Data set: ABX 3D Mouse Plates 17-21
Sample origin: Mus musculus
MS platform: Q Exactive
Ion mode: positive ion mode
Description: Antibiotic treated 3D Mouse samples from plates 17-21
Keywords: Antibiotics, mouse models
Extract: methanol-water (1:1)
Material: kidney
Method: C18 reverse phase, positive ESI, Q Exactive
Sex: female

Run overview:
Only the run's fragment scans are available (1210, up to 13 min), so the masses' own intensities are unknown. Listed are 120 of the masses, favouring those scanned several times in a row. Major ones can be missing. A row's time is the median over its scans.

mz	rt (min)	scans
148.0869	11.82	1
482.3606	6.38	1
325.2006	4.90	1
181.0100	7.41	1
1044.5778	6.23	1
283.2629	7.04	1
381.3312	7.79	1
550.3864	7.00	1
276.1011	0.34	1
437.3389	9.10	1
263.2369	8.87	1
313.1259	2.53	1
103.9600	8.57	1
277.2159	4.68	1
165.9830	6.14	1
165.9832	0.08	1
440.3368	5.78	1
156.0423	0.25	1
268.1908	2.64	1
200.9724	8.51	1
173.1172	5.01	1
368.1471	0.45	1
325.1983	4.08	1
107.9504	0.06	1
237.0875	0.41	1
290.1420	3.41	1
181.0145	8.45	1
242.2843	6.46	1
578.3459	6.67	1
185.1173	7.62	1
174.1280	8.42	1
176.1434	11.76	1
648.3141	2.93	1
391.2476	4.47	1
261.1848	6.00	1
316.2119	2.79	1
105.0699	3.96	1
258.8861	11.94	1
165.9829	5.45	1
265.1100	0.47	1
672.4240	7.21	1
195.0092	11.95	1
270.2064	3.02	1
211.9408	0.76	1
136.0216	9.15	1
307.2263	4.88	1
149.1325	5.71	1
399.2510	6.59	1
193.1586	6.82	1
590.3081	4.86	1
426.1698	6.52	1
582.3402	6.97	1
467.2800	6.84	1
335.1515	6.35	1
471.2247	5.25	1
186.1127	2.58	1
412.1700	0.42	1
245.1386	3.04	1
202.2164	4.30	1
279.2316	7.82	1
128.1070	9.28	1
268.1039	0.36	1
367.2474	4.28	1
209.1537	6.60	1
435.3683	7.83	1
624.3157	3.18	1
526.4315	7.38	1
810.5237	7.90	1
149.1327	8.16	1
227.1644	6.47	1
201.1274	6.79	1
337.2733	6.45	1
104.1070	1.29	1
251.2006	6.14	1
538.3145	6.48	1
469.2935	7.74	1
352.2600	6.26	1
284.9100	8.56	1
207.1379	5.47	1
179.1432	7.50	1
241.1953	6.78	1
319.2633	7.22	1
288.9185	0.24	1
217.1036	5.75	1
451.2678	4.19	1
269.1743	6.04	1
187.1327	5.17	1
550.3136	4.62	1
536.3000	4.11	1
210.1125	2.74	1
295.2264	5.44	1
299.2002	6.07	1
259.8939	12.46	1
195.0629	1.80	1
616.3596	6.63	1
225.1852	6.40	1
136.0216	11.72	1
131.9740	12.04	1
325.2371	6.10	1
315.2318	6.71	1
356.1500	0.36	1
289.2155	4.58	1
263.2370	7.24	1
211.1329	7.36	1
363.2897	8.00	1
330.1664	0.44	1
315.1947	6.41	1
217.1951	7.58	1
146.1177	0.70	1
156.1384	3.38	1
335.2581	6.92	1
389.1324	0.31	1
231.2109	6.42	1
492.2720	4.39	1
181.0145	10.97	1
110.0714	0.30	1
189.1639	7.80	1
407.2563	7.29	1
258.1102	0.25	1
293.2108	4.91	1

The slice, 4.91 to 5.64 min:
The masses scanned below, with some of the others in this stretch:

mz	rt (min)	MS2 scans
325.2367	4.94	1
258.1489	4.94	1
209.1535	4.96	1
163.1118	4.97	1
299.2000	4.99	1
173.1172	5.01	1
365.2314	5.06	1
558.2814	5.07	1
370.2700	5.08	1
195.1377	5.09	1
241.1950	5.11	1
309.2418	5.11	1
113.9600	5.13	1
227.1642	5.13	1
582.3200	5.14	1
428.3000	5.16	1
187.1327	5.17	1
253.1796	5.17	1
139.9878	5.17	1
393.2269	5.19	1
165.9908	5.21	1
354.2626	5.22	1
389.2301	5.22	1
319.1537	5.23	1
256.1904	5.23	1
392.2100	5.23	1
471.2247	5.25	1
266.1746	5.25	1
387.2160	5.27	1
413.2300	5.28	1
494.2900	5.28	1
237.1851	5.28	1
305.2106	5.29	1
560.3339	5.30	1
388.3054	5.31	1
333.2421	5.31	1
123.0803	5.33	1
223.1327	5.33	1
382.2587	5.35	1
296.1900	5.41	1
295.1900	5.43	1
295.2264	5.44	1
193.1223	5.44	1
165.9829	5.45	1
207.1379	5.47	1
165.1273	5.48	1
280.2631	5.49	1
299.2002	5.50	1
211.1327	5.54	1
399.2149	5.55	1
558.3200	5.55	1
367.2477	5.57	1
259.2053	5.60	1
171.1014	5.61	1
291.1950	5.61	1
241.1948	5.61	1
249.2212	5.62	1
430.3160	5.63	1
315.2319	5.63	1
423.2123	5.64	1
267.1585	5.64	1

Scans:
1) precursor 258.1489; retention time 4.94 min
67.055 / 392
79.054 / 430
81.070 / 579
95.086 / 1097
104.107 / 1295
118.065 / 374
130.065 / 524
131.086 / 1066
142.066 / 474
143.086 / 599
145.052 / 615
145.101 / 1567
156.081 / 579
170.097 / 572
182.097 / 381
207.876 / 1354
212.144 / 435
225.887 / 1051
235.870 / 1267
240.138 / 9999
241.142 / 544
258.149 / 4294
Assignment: Likely formula C16H19NO2 ([M+H]+, ion C16H20NO2+).
Annotated peaks:
  258.149 precursor
  240.138 C16H18NO+ loss of H2O
  212.144 C15H18N+ loss of CH2O2
  170.097 C12H12N+ loss of C4H8O2
  156.081 C11H10N+
  145.101 C11H13+
  143.086 C11H11+
  142.066 C10H8N+
  131.086 C10H11+
  130.065 C9H8N+
  104.107 C5H14NO+
  95.086 C7H11+
  81.070 C6H9+
  79.054 C6H7+

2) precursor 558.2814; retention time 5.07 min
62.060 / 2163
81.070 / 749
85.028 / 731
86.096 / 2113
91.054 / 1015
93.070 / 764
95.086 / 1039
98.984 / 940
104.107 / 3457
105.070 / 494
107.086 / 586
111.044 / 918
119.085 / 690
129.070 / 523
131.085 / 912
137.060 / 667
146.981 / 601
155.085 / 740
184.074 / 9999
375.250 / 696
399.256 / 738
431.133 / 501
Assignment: Low-mass fragments fit 155.085 C12H11+, 137.060 C8H9O2+, 131.085 C10H11+, 129.070 C10H9+, 119.085 C9H11+, 111.044 C6H7O2+, 107.086 C8H11+, 104.107 C5H14NO+, 95.086 C7H11+, 93.070 C7H9+, 91.054 C7H7+, 86.096 C5H12N+, 85.028 C4H5O2+, 81.070 C6H9+, 62.060 C2H8NO+. Formula candidates: C29H40N3O8+ 0.31.

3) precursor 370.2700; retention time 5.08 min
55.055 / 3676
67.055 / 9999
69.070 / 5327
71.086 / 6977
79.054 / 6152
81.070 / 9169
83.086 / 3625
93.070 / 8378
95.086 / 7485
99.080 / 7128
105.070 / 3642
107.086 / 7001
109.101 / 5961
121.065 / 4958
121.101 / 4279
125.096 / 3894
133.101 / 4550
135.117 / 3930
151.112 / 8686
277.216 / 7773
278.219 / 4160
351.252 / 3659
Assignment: Formula candidates: C19H36N3O4+ 0.60. If right, neutral C19H35N3O4, [M+H]+. Under C19H36N3O4+: assigned product ions: 277.216 C18H29O2+, 151.112 C10H15O+, 135.117 C10H15+, 133.101 C10H13+, 125.096 C8H13O+, 121.101 C9H13+, 121.065 C8H9O+, 109.101 C8H13+, 107.086 C8H11+, 105.070 C8H9+, 99.080 C6H11O+, 95.086 C7H11+, 93.070 C7H9+, 83.086 C6H11+, 81.070 C6H9+, 79.054 C6H7+, 71.086 C5H11+, 69.070 C5H9+, 67.055 C5H7+, 55.055 C4H7+.

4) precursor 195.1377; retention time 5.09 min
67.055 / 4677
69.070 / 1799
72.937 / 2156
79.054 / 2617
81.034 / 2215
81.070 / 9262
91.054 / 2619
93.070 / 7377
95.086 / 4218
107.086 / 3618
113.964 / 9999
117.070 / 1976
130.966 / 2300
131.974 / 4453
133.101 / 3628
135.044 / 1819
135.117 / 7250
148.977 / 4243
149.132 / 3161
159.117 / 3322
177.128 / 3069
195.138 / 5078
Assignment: Likely formula C12H18O2 ([M+H]+, ion C12H19O2+). Class: Lactones.
Annotated peaks:
  195.138 precursor
  177.128 C12H17O+ loss of H2O
  159.117 C12H15+ loss of 2 H2O
  149.132 C11H17+ loss of CH2O2
  135.117 C10H15+ loss of C2H4O2
  133.101 C10H13+ loss of C2H6O2
  117.070 C9H9+
  107.086 C8H11+ loss of C4H8O2
  95.086 C7H11+
  93.070 C7H9+
  91.054 C7H7+
  81.070 C6H9+
  81.034 C5H5O+
  79.054 C6H7+
  69.070 C5H9+
  67.055 C5H7+

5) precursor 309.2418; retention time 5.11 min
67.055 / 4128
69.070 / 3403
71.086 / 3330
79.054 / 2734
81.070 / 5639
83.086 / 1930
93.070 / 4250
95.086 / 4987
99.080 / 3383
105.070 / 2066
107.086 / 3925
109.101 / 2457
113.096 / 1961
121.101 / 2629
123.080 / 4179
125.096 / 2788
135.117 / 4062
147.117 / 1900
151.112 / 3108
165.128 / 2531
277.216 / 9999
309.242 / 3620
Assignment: Probably FA 18:3;O methyl ester, C19H32O3, as [M+H]+.
Annotated peaks:
  309.242 precursor
  277.216 C18H29O2+ loss of CH4O
  165.128 C11H17O+
  151.112 C10H15O+
  147.117 C11H15+
  135.117 C10H15+
  125.096 C8H13O+
  123.080 C8H11O+
  121.101 C9H13+
  113.096 C7H13O+
  109.101 C8H13+
  107.086 C8H11+
  105.070 C8H9+
  99.080 C6H11O+
  95.086 C7H11+
  93.070 C7H9+
  83.086 C6H11+
  81.070 C6H9+
  79.054 C6H7+
  71.086 C5H11+
  69.070 C5H9+
  67.055 C5H7+

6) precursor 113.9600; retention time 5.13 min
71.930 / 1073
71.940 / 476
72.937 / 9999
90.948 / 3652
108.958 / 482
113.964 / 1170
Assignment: Reads as inorganic or metal-containing ion.

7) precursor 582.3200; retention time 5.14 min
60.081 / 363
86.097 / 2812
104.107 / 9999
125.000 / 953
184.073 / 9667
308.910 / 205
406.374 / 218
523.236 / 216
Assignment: Ion formula probably C30H49NO8P+. Class: Glycerophospholipids.
Annotated peaks:
  184.073 C5H15NO4P+
  125.000 C2H6O4P+
  104.107 C5H14NO+
  86.097 C5H12N+

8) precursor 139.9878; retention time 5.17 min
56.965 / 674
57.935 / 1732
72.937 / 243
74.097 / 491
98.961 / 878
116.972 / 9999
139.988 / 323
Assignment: Reads as inorganic or metal-containing ion. A better scan would help confirm this.

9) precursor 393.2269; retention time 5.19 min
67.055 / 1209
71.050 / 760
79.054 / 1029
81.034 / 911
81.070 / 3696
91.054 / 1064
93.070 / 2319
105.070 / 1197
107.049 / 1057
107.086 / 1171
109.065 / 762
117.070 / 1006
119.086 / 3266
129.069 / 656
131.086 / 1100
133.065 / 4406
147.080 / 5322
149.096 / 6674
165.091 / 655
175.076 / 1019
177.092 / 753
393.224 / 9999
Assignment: Formula candidates: C22H33O6+ 0.87. Under C22H33O6+: assigned product ions: 177.092 C11H13O2+, 175.076 C11H11O2+, 165.091 C10H13O2+, 149.096 C10H13O+, 147.080 C10H11O+, 133.065 C9H9O+, 131.086 C10H11+, 129.069 C10H9+, 119.086 C9H11+, 117.070 C9H9+, 109.065 C7H9O+, 107.086 C8H11+, 107.049 C7H7O+, 105.070 C8H9+, 93.070 C7H9+, 91.054 C7H7+, 81.070 C6H9+, 81.034 C5H5O+, 79.054 C6H7+, 71.050 C4H7O+, 67.055 C5H7+. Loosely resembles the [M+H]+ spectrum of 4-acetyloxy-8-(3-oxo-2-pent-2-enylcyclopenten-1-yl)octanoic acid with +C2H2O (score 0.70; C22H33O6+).

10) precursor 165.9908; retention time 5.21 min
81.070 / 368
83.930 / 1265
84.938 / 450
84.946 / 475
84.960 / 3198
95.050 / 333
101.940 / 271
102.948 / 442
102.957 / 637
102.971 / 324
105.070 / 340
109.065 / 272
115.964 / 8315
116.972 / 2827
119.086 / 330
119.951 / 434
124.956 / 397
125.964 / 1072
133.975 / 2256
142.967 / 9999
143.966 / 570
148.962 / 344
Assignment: Reads as inorganic or metal-containing ion.

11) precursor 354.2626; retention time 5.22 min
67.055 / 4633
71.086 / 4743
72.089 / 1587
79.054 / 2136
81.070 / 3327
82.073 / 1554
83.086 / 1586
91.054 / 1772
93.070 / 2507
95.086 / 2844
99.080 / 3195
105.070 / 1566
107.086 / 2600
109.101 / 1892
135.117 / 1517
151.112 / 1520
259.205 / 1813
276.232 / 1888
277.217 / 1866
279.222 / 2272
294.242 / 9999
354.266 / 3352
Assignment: Ion formula probably C20H36NO4+. A better scan would help confirm this.
Annotated peaks:
  354.266 precursor
  294.242 C18H32NO2+ loss of C2H4O2
  277.217 C18H29O2+ loss of C2H7NO2
  276.232 C18H30NO+ loss of C2H6O3
  259.205 C18H27O+
  151.112 C10H15O+
  135.117 C10H15+
  109.101 C8H13+
  107.086 C8H11+
  105.070 C8H9+
  99.080 C6H11O+
  95.086 C7H11+
  93.070 C7H9+
  91.054 C7H7+
  83.086 C6H11+
  81.070 C6H9+
  79.054 C6H7+
  71.086 C5H11+
  67.055 C5H7+

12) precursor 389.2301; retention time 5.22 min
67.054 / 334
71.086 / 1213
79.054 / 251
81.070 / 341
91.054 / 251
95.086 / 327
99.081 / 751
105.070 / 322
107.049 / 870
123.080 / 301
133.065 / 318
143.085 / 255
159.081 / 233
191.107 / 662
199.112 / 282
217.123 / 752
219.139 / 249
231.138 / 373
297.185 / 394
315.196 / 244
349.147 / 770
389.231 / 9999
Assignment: Ion formula probably C21H34NaO5+.
Annotated peaks:
  389.231 precursor
  315.196 C20H27O3+
  297.185 C20H25O2+
  231.138 C15H19O2+
  219.139 C14H19O2+
  217.123 C14H17O2+
  199.112 C14H15O+
  191.107 C12H15O2+
  159.081 C11H11O+
  143.085 C11H11+
  133.065 C9H9O+
  123.080 C8H11O+
  107.049 C7H7O+
  105.070 C8H9+
  99.081 C6H11O+
  95.086 C7H11+
  91.054 C7H7+
  81.070 C6H9+
  79.054 C6H7+
  71.086 C5H11+
  67.054 C5H7+

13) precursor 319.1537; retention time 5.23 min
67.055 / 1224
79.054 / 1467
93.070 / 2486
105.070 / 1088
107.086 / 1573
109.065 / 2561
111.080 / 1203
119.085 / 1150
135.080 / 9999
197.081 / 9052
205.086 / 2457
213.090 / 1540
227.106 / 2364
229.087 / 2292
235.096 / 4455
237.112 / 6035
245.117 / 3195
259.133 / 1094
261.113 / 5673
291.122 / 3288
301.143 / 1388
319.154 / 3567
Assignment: Likely formula C18H22O5 ([M+H]+, ion C18H23O5+).
Annotated peaks:
  319.154 precursor
  301.143 C18H21O4+ loss of H2O
  291.122 C16H19O5+ loss of C2H4
  261.113 C15H17O4+ loss of C3H6O
  259.133 C16H19O3+ loss of C2H4O2
  245.117 C15H17O3+ loss of C3H6O2
  237.112 C13H17O4+ loss of C5H6O
  235.096 C13H15O4+ loss of C5H8O
  229.087 C14H13O3+ loss of C4H10O2
  227.106 C15H15O2+ loss of C3H8O3
  213.090 C14H13O2+
  205.086 C12H13O3+
  197.081 C10H13O4+
  135.080 C9H11O+
  119.085 C9H11+
  111.080 C7H11O+
  109.065 C7H9O+
  107.086 C8H11+
  105.070 C8H9+
  93.070 C7H9+
  79.054 C6H7+
  67.055 C5H7+

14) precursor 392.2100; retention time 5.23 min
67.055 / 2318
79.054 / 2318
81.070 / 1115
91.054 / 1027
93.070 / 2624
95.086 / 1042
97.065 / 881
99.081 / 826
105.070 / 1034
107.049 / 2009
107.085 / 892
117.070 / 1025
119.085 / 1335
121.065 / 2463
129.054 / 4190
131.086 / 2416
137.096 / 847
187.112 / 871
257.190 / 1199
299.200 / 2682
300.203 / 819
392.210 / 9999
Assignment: Low-mass fragments fit 137.096 C9H13O+, 131.086 C10H11+, 129.054 C6H9O3+, 121.065 C8H9O+, 119.085 C9H11+, 117.070 C9H9+, 107.085 C8H11+, 107.049 C7H7O+, 105.070 C8H9+, 99.081 C6H11O+, 97.065 C6H9O+, 95.086 C7H11+, 93.070 C7H9+, 91.054 C7H7+, 81.070 C6H9+, 79.054 C6H7+, 67.055 C5H7+. Formula candidates: C20H31N3O3P+ 0.46.

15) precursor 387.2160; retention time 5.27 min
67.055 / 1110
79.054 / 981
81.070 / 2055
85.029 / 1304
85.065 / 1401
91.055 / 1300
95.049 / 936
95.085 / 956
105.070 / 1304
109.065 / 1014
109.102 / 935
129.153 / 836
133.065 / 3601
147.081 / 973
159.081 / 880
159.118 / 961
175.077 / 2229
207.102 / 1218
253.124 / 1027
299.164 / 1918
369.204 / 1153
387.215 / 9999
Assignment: The ion is C23H31O5+.
Annotated peaks:
  387.215 precursor
  299.164 C19H23O3+ loss of C4H8O2
  207.102 C12H15O3+
  159.081 C11H11O+
  147.081 C10H11O+
  133.065 C9H9O+
  109.102 C8H13+
  109.065 C7H9O+
  105.070 C8H9+
  95.085 C7H11+
  95.049 C6H7O+
  91.055 C7H7+
  85.065 C5H9O+
  85.029 C4H5O2+
  81.070 C6H9+
  79.054 C6H7+
  67.055 C5H7+

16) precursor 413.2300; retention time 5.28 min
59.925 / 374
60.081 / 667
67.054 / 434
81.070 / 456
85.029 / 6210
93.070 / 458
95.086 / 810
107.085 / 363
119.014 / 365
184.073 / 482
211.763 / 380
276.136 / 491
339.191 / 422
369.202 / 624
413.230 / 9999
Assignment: Ion formula probably C23H34NaO5+.
Structure candidates for C23H34O5 [M+Na]+, most likely first:
  CC(=O)C1CCC2C3CCC4CC5(CC(=O)C4(C)C3C(O)CC12C)OCCO5 0.11
  CC(=O)C1(O)CCC2C3CC4OC45CC4(CCC5(C)C3CCC21C)OCCO4 0.03
  CC12CCC3(CC1C(=O)CC1C2CCC2(C)C1CCC21OCCO1)OCCO3 0.03
  CC1OC23CCC(C1C=O)C2(C)C(=O)C(O)C1C3CCC2CC(O)CCC21C 0.03
  not listed 0.80
Annotated peaks:
  413.230 precursor
  107.085 C8H11+
  95.086 C7H11+
  93.070 C7H9+
  85.029 C4H5O2+
  81.070 C6H9+
  67.054 C5H7+

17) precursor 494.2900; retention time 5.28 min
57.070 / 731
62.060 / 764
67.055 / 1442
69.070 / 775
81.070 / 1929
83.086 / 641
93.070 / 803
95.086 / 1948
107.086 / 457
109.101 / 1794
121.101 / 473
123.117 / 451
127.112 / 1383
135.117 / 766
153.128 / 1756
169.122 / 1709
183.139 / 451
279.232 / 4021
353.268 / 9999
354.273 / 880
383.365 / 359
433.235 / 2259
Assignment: The ion is C23H45NO8P+. Class: Glycerophospholipids.
Annotated peaks:
  433.235 C21H38O7P+ loss of C2H7NO
  353.268 C21H37O4+
  279.232 C18H31O2+
  169.122 C10H17O2+
  153.128 C10H17O+
  135.117 C10H15+
  127.112 C8H15O+
  123.117 C9H15+
  121.101 C9H13+
  109.101 C8H13+
  107.086 C8H11+
  95.086 C7H11+
  93.070 C7H9+
  83.086 C6H11+
  81.070 C6H9+
  69.070 C5H9+
  67.055 C5H7+
  62.060 C2H8NO+
  57.070 C4H9+

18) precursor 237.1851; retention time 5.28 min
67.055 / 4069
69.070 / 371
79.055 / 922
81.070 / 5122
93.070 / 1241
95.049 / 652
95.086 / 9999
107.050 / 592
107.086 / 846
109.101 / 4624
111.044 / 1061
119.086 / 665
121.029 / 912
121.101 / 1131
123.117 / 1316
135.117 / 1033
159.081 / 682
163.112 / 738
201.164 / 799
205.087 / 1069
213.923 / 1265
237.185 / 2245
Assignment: A weak lead: FA 15:3, C15H24O2, [M+H]+.
Annotated peaks:
  237.185 precursor
  201.164 C15H21+ loss of 2 H2O
  163.112 C11H15O+ loss of C4H10O
  135.117 C10H15+
  123.117 C9H15+
  121.101 C9H13+
  119.086 C9H11+
  111.044 C6H7O2+
  109.101 C8H13+
  107.086 C8H11+
  107.050 C7H7O+
  95.086 C7H11+
  95.049 C6H7O+
  93.070 C7H9+
  81.070 C6H9+
  79.055 C6H7+
  67.055 C5H7+

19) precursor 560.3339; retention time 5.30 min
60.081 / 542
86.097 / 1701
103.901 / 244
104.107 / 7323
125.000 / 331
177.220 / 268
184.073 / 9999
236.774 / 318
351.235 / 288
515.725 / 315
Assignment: Likely formula C28H50NO8P ([M+H]+, ion C28H51NO8P+). Class: Glycerophospholipids. A better scan would help confirm this.
Annotated peaks:
  184.073 C5H15NO4P+
  104.107 C5H14NO+
  86.097 C5H12N+
  60.081 C3H10N+

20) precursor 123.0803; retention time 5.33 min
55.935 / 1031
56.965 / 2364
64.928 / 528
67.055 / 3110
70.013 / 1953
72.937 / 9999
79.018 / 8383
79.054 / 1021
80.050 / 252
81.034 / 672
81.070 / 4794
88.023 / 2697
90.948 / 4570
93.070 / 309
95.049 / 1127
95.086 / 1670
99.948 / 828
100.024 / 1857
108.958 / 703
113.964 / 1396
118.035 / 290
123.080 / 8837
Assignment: Likely formula C8H10O ([M+H]+, ion C8H11O+).

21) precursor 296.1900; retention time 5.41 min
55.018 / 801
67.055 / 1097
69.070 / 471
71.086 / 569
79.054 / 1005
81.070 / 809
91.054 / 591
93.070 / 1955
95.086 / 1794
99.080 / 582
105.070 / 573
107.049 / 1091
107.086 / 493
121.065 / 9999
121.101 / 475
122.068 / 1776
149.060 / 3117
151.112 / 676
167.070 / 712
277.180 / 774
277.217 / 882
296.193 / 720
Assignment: Low-mass fragments fit 105.070 C8H9+, 95.086 C7H11+, 93.070 C7H9+, 91.054 C7H7+, 81.070 C6H9+, 79.054 C6H7+, 71.086 C5H11+, 67.055 C5H7+, 55.018 C3H3O+. Formula candidates: C13H30NO4S+ 0.12.

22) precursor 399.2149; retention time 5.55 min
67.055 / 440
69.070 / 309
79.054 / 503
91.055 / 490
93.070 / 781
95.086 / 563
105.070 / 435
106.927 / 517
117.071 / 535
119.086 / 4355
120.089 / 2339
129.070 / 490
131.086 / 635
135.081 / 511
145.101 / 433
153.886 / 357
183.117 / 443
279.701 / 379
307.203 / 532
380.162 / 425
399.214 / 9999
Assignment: Likely formula C22H32O5 ([M+Na]+, ion C22H32NaO5+).
Annotated peaks:
  399.214 precursor
  307.203 C20H28NaO+ loss of C2H4O4
  183.117 C14H15+
  145.101 C11H13+
  135.081 C9H11O+
  131.086 C10H11+
  129.070 C10H9+
  119.086 C9H11+
  117.071 C9H9+
  105.070 C8H9+
  95.086 C7H11+
  93.070 C7H9+
  91.055 C7H7+
  79.054 C6H7+
  69.070 C5H9+
  67.055 C5H7+

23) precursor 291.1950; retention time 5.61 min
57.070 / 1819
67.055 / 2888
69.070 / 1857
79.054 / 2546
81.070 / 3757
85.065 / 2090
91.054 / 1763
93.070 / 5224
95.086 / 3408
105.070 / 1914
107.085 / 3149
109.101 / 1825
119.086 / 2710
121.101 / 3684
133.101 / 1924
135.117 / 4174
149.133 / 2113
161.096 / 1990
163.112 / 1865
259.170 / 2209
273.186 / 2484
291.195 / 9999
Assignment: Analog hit: FA 18:3;O | [M+H-H2O]+ | delta +13.9793 | +O -H2. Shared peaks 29, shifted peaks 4. That gives C18H27O3+. Suggests CH2 oxidized to a carbonyl. The scaffold is a hypothesis.
Annotated peaks:
  291.195 precursor
  273.186 C18H25O2+ loss of H2O
  163.112 C11H15O+
  161.096 C11H13O+
  149.133 C11H17+
  135.117 C10H15+
  133.101 C10H13+
  121.101 C9H13+
  119.086 C9H11+
  109.101 C8H13+
  107.085 C8H11+
  105.070 C8H9+
  95.086 C7H11+
  93.070 C7H9+
  91.054 C7H7+
  85.065 C5H9O+
  81.070 C6H9+
  79.054 C6H7+
  69.070 C5H9+
  67.055 C5H7+
  57.070 C4H9+

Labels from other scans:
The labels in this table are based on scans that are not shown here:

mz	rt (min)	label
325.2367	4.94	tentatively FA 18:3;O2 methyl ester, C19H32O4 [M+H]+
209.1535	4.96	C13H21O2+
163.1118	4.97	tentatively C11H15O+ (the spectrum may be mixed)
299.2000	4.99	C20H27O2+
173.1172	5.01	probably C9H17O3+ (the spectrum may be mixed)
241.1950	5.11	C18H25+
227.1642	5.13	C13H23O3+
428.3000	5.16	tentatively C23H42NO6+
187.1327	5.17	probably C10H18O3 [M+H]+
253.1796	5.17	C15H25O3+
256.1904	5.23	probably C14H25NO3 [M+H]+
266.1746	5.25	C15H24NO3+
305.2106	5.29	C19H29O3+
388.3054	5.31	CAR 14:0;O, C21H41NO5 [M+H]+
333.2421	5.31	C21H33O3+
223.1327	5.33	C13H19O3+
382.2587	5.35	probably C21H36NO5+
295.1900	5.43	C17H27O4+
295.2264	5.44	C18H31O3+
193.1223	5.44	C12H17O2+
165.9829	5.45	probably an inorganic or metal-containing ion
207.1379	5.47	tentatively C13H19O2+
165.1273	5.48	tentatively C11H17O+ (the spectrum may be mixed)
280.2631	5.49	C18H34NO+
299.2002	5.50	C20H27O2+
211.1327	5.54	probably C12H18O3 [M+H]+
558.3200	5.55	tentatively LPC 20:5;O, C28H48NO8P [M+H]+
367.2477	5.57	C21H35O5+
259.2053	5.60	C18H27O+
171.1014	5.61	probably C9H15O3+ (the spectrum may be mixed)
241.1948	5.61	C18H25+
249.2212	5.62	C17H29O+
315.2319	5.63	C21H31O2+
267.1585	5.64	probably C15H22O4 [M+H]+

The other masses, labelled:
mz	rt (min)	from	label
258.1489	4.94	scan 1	probably C16H19NO2 [M+H]+
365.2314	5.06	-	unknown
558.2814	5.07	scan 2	unknown
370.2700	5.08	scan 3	unknown
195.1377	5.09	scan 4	probably C12H18O2 [M+H]+
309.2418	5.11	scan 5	likely FA 18:3;O methyl ester, C19H32O3 [M+H]+
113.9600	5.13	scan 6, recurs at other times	probably an inorganic or metal-containing ion (perhaps background, or a peak's tail)
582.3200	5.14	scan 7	tentatively C30H49NO8P+
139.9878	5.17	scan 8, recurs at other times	probably an inorganic or metal-containing ion (perhaps background, or a peak's tail)
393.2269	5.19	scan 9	unknown
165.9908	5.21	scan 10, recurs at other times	probably an inorganic or metal-containing ion (perhaps background, or a peak's tail)
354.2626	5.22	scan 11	tentatively C20H36NO4+
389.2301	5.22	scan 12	tentatively C21H34NaO5+
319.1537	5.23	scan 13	probably C18H22O5 [M+H]+
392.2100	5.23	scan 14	unknown
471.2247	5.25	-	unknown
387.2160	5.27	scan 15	C23H31O5+
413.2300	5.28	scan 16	tentatively C23H34NaO5+
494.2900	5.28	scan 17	C23H45NO8P+
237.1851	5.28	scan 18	tentatively FA 15:3, C15H24O2 [M+H]+
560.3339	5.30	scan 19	probably C28H50NO8P [M+H]+
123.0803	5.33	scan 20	probably C8H10O [M+H]+
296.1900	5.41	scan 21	unknown
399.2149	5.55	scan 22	probably C22H32O5 [M+Na]+
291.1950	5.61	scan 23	C18H27O3+
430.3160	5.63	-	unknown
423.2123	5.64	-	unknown